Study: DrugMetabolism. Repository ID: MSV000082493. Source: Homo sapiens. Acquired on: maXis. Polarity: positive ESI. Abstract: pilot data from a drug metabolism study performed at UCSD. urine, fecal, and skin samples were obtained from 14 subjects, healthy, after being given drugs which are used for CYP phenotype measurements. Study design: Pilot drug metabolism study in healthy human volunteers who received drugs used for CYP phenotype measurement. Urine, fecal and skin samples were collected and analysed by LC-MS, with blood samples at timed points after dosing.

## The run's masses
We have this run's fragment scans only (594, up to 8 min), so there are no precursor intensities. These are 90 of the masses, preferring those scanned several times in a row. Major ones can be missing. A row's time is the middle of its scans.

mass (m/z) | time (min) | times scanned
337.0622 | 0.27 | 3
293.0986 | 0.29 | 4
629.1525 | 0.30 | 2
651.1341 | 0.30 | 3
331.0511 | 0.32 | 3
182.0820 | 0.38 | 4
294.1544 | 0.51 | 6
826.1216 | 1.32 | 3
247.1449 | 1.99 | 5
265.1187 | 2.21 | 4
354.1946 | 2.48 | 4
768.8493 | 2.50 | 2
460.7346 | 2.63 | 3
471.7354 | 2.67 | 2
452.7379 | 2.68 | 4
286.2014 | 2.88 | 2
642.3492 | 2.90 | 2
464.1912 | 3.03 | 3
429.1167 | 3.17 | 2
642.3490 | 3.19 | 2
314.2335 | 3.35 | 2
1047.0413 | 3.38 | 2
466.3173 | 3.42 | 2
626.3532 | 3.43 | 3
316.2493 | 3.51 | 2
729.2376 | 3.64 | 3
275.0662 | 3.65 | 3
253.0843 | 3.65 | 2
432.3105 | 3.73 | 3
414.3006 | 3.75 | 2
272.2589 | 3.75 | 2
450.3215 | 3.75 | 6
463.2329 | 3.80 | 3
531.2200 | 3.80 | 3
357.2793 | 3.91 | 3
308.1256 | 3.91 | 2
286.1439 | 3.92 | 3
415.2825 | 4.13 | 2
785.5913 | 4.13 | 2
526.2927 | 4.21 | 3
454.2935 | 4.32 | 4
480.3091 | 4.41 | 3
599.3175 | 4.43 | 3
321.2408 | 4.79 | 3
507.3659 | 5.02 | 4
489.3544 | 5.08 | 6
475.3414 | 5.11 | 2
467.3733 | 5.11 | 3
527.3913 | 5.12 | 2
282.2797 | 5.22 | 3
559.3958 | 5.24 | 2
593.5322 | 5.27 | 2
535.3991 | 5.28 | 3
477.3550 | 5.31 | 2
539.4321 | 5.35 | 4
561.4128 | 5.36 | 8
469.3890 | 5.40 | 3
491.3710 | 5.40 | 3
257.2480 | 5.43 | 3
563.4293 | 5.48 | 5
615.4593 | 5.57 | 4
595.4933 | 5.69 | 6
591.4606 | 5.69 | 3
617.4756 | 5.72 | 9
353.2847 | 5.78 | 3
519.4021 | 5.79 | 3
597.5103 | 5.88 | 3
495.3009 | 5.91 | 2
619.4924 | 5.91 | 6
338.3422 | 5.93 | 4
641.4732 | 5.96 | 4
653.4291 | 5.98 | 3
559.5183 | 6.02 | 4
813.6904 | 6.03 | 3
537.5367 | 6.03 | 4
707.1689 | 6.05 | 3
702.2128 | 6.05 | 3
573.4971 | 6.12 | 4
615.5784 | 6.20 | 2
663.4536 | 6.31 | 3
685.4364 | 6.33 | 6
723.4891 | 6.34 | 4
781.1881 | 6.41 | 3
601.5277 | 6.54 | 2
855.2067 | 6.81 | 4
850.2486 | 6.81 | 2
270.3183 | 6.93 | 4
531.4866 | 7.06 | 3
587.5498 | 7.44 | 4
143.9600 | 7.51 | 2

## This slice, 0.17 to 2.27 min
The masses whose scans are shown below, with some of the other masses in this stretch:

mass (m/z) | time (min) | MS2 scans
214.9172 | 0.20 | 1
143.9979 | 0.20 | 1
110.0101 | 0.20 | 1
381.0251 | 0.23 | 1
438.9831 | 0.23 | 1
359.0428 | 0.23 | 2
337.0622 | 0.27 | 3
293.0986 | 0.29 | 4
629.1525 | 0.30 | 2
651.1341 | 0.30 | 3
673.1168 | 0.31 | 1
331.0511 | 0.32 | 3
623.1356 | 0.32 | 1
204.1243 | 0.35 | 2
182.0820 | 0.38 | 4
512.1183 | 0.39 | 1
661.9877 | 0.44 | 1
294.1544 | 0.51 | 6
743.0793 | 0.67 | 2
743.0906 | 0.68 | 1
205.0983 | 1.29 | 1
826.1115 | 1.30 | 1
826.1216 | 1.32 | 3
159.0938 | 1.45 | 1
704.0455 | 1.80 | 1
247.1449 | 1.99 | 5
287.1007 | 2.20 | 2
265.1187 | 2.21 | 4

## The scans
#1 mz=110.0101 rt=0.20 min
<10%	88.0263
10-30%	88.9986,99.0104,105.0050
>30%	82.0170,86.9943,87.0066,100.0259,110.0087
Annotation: Reads as magnesium adduct ion (MgC3H4NO2+). (p = 0.79)

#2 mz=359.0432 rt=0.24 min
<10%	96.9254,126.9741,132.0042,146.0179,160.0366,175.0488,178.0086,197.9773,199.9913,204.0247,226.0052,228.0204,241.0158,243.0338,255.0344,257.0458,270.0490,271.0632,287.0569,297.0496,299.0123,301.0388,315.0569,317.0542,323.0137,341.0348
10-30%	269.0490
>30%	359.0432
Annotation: Mass differences fit CO2 to 315.0569. Candidate ion formulas, none certain: C15H11N4O5S+, score 0.30.

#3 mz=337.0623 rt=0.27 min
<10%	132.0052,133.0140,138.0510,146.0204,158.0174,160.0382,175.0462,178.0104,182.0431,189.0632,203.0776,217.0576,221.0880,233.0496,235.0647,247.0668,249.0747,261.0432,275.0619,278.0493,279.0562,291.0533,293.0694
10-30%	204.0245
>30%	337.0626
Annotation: Ion formula probably C10H9N8O6+. This scan alone may not settle the call.

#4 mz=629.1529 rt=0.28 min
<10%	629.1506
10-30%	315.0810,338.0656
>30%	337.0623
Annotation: Candidate ion formulas, none certain: C30H29O15+, score 0.20.

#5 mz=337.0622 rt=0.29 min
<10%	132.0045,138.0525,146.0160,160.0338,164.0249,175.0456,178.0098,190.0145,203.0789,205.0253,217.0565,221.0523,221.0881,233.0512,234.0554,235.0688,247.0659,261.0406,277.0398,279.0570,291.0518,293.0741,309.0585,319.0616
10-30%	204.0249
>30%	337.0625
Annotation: Ion formula probably C10H9N8O6+. This scan alone may not settle the call. (p = 0.86).
Peaks:
  178.0098 C3H4N3O6+
  261.0406 C9H5N6O4+ (CH4N2O2 lost)
  293.0741 C9H9N8O4+ (CO2 lost)
  337.0625 C10H9N8O6+ precursor

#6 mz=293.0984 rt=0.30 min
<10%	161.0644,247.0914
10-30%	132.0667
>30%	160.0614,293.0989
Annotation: C10H16N2O8, seen as [M+H]+. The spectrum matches EDTA, O=C(O)CN(CCN(CC(=O)O)CC(=O)O)CC(=O)O (MSI level 2). Compound class: Organic acids and derivatives / Carboxylic acids and derivatives.
Peaks:
  132.0667 C5H10NO3+
  160.0614 C6H10NO4+ from *CCN(CC(=O)O)CC(=O)O
  247.0914 C9H15N2O6+ (CH2O2 lost)
  293.0989 C10H17N2O8+ precursor

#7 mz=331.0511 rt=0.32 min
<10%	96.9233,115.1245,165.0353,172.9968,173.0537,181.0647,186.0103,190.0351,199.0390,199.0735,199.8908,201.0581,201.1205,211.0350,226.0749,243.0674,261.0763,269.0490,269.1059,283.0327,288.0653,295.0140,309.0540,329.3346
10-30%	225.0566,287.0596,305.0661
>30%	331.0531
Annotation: Mass differences fit C2H8NO4P to 190.0351. Small ions: 115.1245 C6H15N2+.

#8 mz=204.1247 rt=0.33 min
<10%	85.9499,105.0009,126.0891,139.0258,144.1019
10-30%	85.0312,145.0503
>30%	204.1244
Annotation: Composition C9H18NO4+; not identified further. This scan alone may not settle the call.

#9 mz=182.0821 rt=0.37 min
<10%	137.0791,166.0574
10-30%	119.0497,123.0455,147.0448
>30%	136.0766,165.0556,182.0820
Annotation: Level 2: Tyrosine | C9H11NO3 | [M+H]+ | NC(Cc1ccc(O)cc1)C(=O)O Regioisomers cannot be ruled out by MS2. Class: Carboxylic acids and derivatives.
Peaks:
  119.0497 C8H7O+ (CH5NO2 lost)
  123.0455 C7H7O2+ (C2H5NO lost)
  136.0766 C8H10NO+ (CH2O2 lost)
  147.0448 C9H7O2+ (H2O + NH3 lost)
  165.0556 C9H9O3+ (NH3 lost)
  182.0820 C9H12NO3+ precursor

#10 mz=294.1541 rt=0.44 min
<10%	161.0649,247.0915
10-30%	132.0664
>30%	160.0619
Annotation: C12H24NO7+; most likely C12H23NO7 as [M+H]+. No structure assigned. (p = 0.77). Class: Carboxylic acids and derivatives.
Peaks:
  132.0664 C5H10NO3+
  160.0619 C6H10NO4+

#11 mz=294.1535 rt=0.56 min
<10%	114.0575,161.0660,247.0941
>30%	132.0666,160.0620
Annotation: C12H24NO7+; most likely C12H23NO7 as [M+H]+. No structure assigned. (p = 0.77). Class: Carboxylic acids and derivatives.
Peaks:
  132.0666 C5H10NO3+
  160.0620 C6H10NO4+

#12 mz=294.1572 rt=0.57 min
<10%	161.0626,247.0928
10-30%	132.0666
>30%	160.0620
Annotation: C12H24NO7+; most likely C12H23NO7 as [M+H]+. No structure assigned. (p = 0.77). Class: Carboxylic acids and derivatives.
Peaks:
  132.0666 C5H10NO3+
  160.0620 C6H10NO4+

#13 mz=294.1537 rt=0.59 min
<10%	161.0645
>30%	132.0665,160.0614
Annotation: C12H24NO7+; most likely C12H23NO7 as [M+H]+. No structure assigned. (p = 0.77). Class: Carboxylic acids and derivatives.
Peaks:
  132.0665 C5H10NO3+
  160.0614 C6H10NO4+

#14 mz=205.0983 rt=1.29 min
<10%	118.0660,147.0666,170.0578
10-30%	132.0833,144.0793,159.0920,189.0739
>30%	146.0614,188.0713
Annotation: Neutral formula C11H12N2O2 ([M+H]+); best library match Tryptophan, SMILES NC(Cc1c[nH]c2ccccc12)C(=O)O. The spectrum does not separate it from O=C(O)CNCc1c[nH]c2ccccc12. Compound class: Organoheterocyclic compounds > Indoles and derivatives.
Peaks:
  118.0660 C8H8N+ (C3H5NO2 lost)
  132.0833 C9H10N+ (C2H3NO2 lost)
  146.0614 C9H8NO+ (C2H5NO lost)
  159.0920 C10H11N2+ (CH2O2 lost)
  188.0713 C11H10NO2+ (NH3 lost)

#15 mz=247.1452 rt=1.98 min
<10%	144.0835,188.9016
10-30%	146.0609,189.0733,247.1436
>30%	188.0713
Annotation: Composition C14H19N2O2+; not identified further. (p = 0.98). Class: Carboxylic acids and derivatives. This scan alone may not settle the call.
Peaks:
  146.0609 C9H8NO+
  188.0713 C11H10NO2+ (C3H9N lost)
  247.1436 C14H19N2O2+ precursor

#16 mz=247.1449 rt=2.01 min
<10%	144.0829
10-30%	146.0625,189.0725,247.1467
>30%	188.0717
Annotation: Composition C14H19N2O2+; not identified further. (p = 1.00). Class: Carboxylic acids and derivatives.
Peaks:
  144.0829 C10H10N+
  146.0625 C9H8NO+
  188.0717 C11H10NO2+ (C3H9N lost)
  247.1467 C14H19N2O2+ precursor

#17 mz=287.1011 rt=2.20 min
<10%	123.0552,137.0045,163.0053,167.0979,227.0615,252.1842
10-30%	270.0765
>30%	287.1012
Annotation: Composition C13H16N2NaO4+; not identified further. This scan alone may not settle the call.

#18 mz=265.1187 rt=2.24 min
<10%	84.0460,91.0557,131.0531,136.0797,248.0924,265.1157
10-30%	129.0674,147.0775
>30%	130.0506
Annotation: Neutral formula C13H16N2O4 ([M+H]+); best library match Phenylacetylglutamine, SMILES N=C(O)CCC(N=C(O)Cc1ccccc1)C(=O)O. (Carboxylic acids and derivatives).
Peaks:
  84.0460 C4H6NO+
  91.0557 C7H7+ benzyl/tropylium
  129.0674 C5H9N2O2+
  130.0506 C5H8NO3+ from *C(CCC(=N)O)C(=O)O
  147.0775 C5H11N2O3+
  248.0924 C13H14NO4+ (NH3 lost)

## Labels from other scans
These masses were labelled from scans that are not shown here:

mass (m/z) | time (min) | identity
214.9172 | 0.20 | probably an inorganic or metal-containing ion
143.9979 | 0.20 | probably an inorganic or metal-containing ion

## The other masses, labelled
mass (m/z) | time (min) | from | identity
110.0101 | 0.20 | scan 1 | probably a magnesium adduct ion
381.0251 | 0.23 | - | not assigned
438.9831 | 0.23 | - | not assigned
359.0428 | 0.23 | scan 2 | not assigned
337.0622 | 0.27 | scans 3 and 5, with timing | tentatively C10H9N8O6+, though it may just be [M+2Na-H]+ of the molecule that gives 293.0986 (putatively EDTA), usually a lab contaminant
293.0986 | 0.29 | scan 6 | putatively EDTA, C10H16N2O8 [M+H]+, usually a lab contaminant
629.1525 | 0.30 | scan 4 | not assigned
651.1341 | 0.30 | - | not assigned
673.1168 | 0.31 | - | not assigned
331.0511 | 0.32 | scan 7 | not assigned
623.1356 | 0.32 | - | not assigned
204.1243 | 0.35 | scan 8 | probably C9H18NO4+
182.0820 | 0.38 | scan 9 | putatively Tyrosine, C9H11NO3 [M+H]+
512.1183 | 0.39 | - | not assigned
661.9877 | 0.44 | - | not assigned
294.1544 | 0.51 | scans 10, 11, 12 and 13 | probably C12H23NO7 [M+H]+
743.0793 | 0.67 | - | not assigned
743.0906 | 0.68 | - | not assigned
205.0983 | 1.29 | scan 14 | putatively Tryptophan or an isomer, C11H12N2O2 [M+H]+
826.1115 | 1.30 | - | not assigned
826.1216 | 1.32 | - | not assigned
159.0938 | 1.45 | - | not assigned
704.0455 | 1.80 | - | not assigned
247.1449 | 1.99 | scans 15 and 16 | probably C14H19N2O2+
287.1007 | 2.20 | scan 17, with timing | probably [M+Na]+ of the molecule that gives 265.1187 (putatively Phenylacetylglutamine)
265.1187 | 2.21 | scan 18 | putatively Phenylacetylglutamine, C13H16N2O4 [M+H]+

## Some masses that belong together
- At 2.21 min, 2 masses probably come from one molecule, putatively Phenylacetylglutamine (C13H16N2O4): 265.1187 [M+H]+ and 287.1007 [M+Na]+.